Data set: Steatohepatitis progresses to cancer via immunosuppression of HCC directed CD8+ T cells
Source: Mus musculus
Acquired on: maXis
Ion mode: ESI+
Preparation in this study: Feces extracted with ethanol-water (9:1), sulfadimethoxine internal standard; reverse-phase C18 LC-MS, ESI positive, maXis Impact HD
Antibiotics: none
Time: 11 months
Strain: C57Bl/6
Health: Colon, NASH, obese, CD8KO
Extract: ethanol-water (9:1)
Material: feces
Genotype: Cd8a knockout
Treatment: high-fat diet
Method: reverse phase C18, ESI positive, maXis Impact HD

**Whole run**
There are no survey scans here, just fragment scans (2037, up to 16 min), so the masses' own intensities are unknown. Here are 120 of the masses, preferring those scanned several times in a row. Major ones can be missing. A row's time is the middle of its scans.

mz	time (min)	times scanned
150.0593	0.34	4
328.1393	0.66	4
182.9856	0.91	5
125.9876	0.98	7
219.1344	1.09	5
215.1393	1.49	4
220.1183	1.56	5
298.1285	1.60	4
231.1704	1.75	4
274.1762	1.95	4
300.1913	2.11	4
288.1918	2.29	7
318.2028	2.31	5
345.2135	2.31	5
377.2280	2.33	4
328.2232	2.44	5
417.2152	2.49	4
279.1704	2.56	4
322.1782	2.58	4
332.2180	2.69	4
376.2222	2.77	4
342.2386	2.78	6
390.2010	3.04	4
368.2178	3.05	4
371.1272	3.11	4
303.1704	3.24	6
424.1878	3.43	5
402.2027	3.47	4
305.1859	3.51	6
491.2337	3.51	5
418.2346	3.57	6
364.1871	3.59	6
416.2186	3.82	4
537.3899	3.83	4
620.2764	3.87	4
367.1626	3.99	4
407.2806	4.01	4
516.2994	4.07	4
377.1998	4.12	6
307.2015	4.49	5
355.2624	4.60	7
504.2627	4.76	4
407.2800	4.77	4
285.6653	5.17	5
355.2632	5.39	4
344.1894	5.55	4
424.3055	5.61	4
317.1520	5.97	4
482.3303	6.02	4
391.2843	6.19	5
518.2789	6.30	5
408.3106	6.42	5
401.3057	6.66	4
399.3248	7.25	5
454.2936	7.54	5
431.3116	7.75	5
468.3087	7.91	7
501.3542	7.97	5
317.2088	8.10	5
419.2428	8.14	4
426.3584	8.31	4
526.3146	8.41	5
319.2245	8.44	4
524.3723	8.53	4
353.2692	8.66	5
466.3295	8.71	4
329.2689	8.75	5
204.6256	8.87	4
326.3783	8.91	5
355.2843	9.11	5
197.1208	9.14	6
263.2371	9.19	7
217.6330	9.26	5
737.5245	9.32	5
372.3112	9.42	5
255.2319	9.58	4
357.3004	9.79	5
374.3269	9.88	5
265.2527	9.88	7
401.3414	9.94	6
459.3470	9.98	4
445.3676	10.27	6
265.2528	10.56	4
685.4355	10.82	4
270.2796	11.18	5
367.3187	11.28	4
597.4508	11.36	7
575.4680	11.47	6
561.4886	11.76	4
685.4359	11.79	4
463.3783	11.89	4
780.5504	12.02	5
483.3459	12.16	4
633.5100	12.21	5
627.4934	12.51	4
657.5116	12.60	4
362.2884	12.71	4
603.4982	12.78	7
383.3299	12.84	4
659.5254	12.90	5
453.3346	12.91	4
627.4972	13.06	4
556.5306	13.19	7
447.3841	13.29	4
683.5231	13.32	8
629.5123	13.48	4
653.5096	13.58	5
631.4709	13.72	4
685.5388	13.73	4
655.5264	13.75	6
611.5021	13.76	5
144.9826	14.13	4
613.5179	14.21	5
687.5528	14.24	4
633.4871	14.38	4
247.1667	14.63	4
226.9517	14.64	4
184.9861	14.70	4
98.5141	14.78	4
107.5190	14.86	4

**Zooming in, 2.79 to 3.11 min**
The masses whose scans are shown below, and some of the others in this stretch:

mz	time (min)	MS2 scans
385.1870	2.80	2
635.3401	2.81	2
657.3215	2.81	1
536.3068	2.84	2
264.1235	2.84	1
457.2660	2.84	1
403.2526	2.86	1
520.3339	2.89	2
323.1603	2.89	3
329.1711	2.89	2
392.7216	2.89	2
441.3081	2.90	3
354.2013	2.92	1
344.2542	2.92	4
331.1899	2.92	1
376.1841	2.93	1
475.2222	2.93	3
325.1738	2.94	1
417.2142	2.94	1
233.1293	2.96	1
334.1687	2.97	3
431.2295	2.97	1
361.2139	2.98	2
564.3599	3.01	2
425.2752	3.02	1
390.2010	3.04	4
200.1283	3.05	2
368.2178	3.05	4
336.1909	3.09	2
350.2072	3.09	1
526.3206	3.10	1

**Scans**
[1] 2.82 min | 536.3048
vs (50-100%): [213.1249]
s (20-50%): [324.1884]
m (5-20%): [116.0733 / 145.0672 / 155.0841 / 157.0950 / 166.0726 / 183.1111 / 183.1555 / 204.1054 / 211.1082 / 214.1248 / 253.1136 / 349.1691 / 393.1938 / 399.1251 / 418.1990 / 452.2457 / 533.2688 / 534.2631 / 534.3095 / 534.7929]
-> Ion formula probably C26H42N5O7+. A better scan would help confirm this. Confidence 0.76.
Annotated peaks:
- 452.2457 C25H32N4O4+•
- 418.1990 C21H28N3O6+
- 393.1938 C21H29O7+
- 324.1884 C11H26N5O6+
- 214.1248 C14H16NO+
- 213.1249 C10H17N2O3+
- 211.1082 C10H15N2O3+

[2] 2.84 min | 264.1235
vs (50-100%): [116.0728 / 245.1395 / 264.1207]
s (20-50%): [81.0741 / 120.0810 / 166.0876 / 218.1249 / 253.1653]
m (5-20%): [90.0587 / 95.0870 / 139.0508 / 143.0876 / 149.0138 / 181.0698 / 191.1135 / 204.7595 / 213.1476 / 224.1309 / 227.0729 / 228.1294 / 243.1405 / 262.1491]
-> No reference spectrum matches. Formula: undetermined. By mass alone: 120.0810 C8H10N+. Often a marker: 120.0810 (phenylalanine immonium); isomers are possible.

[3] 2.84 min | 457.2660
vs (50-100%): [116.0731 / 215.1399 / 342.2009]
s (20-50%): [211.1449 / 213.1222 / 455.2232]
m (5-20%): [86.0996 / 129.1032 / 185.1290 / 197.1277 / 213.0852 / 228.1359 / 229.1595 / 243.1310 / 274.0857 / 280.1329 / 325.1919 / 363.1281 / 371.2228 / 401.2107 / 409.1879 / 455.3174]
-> Ion formula probably C21H37N4O7+.

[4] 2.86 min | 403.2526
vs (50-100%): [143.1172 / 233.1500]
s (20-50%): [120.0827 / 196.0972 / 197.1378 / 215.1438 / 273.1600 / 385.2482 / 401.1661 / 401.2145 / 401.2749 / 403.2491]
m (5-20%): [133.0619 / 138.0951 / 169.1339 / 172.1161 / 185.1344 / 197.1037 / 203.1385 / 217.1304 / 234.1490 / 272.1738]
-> Ion formula probably C18H35N4O6+. A better scan would help confirm this.

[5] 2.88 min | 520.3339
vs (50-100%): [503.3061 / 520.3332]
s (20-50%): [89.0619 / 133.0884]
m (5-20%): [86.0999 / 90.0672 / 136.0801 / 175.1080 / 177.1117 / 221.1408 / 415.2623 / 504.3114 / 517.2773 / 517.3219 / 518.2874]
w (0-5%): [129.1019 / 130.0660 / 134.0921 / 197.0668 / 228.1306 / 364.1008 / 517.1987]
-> Ion formula probably C22H50NO12+. Confidence 0.83.
Annotated peaks:
- 520.3332 precursor
- 503.3061 C22H47O12+ (loss of NH3)
- 221.1408 C13H19NO2+•
- 197.0668 C6H13O7+

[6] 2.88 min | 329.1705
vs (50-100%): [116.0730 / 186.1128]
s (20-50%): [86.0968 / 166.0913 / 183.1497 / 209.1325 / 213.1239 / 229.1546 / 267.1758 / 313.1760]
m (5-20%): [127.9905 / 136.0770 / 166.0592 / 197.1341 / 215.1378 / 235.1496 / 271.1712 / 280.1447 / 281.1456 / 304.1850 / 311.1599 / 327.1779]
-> Ion formula probably C15H25N2O6+. A better scan would help confirm this. Some main peaks are unassigned, so the spectrum may be mixed.

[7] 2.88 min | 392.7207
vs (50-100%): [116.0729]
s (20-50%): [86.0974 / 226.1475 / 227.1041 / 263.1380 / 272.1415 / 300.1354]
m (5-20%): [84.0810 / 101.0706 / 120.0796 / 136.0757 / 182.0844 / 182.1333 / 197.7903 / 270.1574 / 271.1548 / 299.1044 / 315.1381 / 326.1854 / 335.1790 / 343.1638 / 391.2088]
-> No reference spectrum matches. Formula: undetermined. By mass alone: 101.0706 C4H9N2O+, 86.0974 C5H12N+, 84.0810 C5H10N+. Often a marker: 86.0974 (leucine or isoleucine immonium); isomers are possible.

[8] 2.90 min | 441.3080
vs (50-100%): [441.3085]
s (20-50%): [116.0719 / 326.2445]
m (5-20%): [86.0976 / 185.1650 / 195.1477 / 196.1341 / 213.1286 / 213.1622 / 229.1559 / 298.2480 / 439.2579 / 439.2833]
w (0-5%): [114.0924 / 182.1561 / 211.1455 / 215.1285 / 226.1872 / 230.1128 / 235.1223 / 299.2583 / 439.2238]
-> C22H41N4O5+; most likely C22H40N4O5 as [M+H]+. No structure assigned. Confidence 0.90.
Annotated peaks:
- 441.3085 precursor
- 326.2445 C17H32N3O3+
- 235.1223 C13H17NO3+•
- 229.1559 C11H21N2O3+
- 215.1285 C11H19O4+
- 213.1286 C15H17O+
- 211.1455 C11H19N2O2+
- 196.1341 C11H18NO2+
- 185.1650 C10H21N2O+
- 116.0719 C5H10NO2+
- 114.0924 C6H12NO+
- 86.0976 C5H12N+

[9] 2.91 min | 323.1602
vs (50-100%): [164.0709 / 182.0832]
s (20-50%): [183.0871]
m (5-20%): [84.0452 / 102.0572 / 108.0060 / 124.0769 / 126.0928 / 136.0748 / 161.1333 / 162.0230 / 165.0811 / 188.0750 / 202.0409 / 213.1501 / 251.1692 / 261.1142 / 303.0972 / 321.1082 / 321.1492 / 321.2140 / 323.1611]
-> C16H23N2O5+; most likely C16H22N2O5 as [M+H]+. No structure assigned.

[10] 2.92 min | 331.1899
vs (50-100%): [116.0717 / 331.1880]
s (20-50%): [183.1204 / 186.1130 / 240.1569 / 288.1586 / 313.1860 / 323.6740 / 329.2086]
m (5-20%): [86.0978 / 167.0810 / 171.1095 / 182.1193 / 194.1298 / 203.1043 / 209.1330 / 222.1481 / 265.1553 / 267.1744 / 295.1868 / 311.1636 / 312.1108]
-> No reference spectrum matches. Formula: undetermined. Neutral losses: CH2O2 + H2O to 267.1744. By mass alone: 116.0717 C5H10NO2+.

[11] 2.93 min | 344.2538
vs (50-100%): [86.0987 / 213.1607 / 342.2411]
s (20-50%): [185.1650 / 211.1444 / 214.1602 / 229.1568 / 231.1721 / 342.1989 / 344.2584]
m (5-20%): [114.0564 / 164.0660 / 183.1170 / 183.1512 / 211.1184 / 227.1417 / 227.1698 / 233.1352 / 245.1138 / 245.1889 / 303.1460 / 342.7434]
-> C17H34N3O4+; most likely C17H33N3O4 as [M+H]+. No structure assigned. A better scan would help confirm this. Confidence 0.75.
Annotated peaks:
- 344.2584 precursor
- 245.1889 C15H23N3+•
- 231.1721 C11H23N2O3+
- 229.1568 C11H21N2O3+
- 214.1602 C15H20N+
- 213.1607 C11H21N2O2+
- 211.1444 C11H19N2O2+
- 185.1650 C10H21N2O+
- 183.1170 C14H15+
- 114.0564 C5H8NO2+
Candidates for C17H33N3O4 [M+H]+, with the chance of each:
- Ile-Val-Ile, CCC(C)C(N)C(=O)NC(C(=O)NC(C(=O)O)C(C)CC)C(C)C: 0.15
- Leu-Val-Ile, CCC(C)C(NC(=O)C(NC(=O)C(N)CC(C)C)C(C)C)C(=O)O: 0.06
- Leu-Val-Leu, CC(C)CC(N)C(=O)NC(C(=O)NC(CC(C)C)C(=O)O)C(C)C: 0.04
- Val-Ile-Ile, CCC(C)C(NC(=O)C(NC(=O)C(N)C(C)C)C(C)CC)C(=O)O: 0.04
- Ile-Val-Leu, CCC(C)C(N)C(=O)NC(C(=O)NC(CC(C)C)C(=O)O)C(C)C: 0.04
- none of these: 0.67

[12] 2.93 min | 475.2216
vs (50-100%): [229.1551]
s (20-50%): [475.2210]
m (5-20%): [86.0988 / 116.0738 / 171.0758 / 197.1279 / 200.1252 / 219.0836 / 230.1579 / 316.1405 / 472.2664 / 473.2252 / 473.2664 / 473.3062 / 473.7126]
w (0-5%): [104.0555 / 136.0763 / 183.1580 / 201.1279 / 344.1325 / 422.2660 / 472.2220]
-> Ion formula probably C20H35N4O7S+. Confidence 0.58.
Annotated peaks:
- 475.2210 precursor
- 344.1325 C19H22NO3S+
- 316.1405 C14H22NO7+
- 229.1551 C11H21N2O3+
- 201.1279 C14H17O+
- 136.0763 C8H10NO+

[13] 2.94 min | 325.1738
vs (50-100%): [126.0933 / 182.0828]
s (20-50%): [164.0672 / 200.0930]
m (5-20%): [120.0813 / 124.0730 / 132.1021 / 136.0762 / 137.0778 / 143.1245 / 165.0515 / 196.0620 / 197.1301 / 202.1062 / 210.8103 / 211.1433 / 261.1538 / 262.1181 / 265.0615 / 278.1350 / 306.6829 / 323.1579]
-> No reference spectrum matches. Formula: undetermined. By mass alone: 120.0813 C8H10N+. Often a marker: 120.0813 (phenylalanine immonium); isomers are possible.

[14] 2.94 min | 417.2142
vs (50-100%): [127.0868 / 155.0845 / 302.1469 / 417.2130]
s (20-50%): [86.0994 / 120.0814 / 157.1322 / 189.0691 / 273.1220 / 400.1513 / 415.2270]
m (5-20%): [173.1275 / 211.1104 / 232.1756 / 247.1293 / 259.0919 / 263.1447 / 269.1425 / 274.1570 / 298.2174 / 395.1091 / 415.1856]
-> Ion formula probably C21H29N4O5+.

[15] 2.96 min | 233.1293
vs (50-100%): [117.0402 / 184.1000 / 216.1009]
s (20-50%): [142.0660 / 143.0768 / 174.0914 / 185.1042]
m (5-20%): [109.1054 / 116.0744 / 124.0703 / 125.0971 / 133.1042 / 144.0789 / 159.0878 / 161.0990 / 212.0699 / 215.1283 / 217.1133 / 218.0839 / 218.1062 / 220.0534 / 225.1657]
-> Ion formula probably C13H17N2O2+. Some main peaks are unassigned, so the spectrum may be mixed.

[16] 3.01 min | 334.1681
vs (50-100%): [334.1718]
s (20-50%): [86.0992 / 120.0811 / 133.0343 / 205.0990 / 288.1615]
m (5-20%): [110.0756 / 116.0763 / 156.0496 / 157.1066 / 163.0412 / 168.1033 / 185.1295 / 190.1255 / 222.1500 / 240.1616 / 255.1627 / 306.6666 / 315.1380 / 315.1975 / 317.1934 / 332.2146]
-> Composition C15H28NO5S+; not identified further. A better scan would help confirm this.

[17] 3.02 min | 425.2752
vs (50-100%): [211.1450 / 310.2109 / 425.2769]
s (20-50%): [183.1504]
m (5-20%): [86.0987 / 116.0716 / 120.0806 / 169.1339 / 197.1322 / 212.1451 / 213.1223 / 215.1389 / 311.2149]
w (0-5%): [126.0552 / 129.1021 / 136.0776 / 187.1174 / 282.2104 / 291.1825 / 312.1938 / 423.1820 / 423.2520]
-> C21H37N4O5+; most likely C21H36N4O5 as [M+H]+. No structure assigned. Confidence 0.97.
Annotated peaks:
- 425.2769 precursor
- 312.1938 C15H26N3O4+
- 291.1825 C15H23N4O2+
- 215.1389 C10H19N2O3+
- 212.1451 C15H18N+
- 211.1450 C11H19N2O2+
- 183.1504 C10H19N2O+
- 169.1339 C9H17N2O+
- 129.1021 C6H13N2O+
- 126.0552 C6H8NO2+
- 120.0806 C8H10N+
- 116.0716 C5H10NO2+
Candidates for C21H36N4O5 [M+H]+, with the chance of each:
- CC(C)CC(N)C(=O)N1CCCC1C(=O)NC(C(=O)N1CCCC1C(=O)O)C(C)C (in silico): 0.07
- CCC(C)C(N)C(=O)N1CCCC1C(=O)NC(C(=O)N1CCCC1C(=O)O)C(C)C (in silico): 0.05
- none of these: 0.88

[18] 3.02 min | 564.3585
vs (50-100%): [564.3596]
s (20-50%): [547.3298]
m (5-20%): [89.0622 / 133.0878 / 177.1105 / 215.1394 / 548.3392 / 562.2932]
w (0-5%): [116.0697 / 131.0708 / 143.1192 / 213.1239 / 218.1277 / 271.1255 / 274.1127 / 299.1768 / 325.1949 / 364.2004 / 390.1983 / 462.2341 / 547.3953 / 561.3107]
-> Ion formula probably C24H54NO13+.

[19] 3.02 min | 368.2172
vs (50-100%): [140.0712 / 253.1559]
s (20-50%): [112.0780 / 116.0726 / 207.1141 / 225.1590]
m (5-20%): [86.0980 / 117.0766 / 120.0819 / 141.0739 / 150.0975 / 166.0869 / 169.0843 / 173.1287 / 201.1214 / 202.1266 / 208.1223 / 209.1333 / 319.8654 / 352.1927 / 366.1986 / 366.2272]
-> C18H30N3O5+; most likely C18H29N3O5 as [M+H]+. No structure assigned. A better scan would help confirm this. Confidence 0.74.
Annotated peaks:
- 253.1559 C13H21N2O3+
- 209.1333 C16H17+
- 207.1141 C11H15N2O2+
- 173.1287 C8H17N2O2+
- 166.0869 C9H12NO2+
- 140.0712 C7H10NO2+
- 120.0819 C8H10N+

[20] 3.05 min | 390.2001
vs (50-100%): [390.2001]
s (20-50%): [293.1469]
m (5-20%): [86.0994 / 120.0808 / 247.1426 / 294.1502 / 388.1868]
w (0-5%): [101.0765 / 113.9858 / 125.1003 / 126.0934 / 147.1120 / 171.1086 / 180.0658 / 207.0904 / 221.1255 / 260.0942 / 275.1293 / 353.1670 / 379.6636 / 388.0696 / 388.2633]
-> Elutes with scan 19, and together they fit one molecule, C18H29N3O5, as [M+H]+ there and [M+Na]+ here. That would make the ion C18H29N3NaO5+.

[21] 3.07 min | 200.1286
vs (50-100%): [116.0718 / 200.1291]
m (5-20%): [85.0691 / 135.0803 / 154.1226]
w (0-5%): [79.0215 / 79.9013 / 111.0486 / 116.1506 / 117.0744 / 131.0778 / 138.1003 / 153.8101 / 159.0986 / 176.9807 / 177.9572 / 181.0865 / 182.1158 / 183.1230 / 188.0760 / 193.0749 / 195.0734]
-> C10H18NO3+; most likely C10H17NO3 as [M+H]+. No structure assigned. A better scan would help confirm this. Confidence 0.85.
Annotated peaks:
- 200.1291 precursor
- 154.1226 C9H16NO+ (loss of CH2O2)
- 135.0803 C9H11O+
- 116.0718 C5H10NO2+ (loss of C5H8O)

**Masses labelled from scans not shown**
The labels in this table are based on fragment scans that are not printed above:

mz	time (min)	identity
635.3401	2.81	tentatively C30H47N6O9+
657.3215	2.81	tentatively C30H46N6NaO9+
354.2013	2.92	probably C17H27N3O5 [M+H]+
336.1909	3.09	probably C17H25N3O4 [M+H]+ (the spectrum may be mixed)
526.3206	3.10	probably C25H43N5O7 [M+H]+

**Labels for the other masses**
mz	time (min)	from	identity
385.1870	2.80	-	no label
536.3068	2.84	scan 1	tentatively C26H42N5O7+
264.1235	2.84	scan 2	no label
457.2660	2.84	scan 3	tentatively C21H37N4O7+
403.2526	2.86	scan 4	tentatively C18H35N4O6+
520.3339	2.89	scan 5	tentatively C22H50NO12+
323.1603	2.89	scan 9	probably C16H22N2O5 [M+H]+
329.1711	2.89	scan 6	tentatively C15H25N2O6+ (the spectrum may be mixed)
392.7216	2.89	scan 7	no label
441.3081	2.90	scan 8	probably C22H40N4O5 [M+H]+
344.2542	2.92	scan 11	probably C17H33N3O4 [M+H]+
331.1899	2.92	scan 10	no label
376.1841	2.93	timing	probably [M+Na]+ of the molecule that gives 354.2013 (C17H27N3O5)
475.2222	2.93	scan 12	tentatively C20H35N4O7S+
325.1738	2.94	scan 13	no label
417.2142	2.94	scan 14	tentatively C21H29N4O5+
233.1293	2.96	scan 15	tentatively C13H17N2O2+ (the spectrum may be mixed)
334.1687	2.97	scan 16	probably C15H28NO5S+
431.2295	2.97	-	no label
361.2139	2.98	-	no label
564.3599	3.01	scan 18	tentatively C24H54NO13+
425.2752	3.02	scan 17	probably C21H36N4O5 [M+H]+
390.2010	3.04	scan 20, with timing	probably [M+Na]+ of the molecule that gives 368.2178 (C18H29N3O5)
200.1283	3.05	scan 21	probably C10H17NO3 [M+H]+
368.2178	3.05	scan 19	probably C18H29N3O5 [M+H]+
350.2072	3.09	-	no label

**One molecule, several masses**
- At 2.92 min, 2 masses probably come from one molecule, C17H27N3O5: 354.2013 [M+H]+ and 376.1841 [M+Na]+.
- At 3.05 min, 2 masses probably come from one molecule, C18H29N3O5: 368.2178 [M+H]+ and 390.2010 [M+Na]+.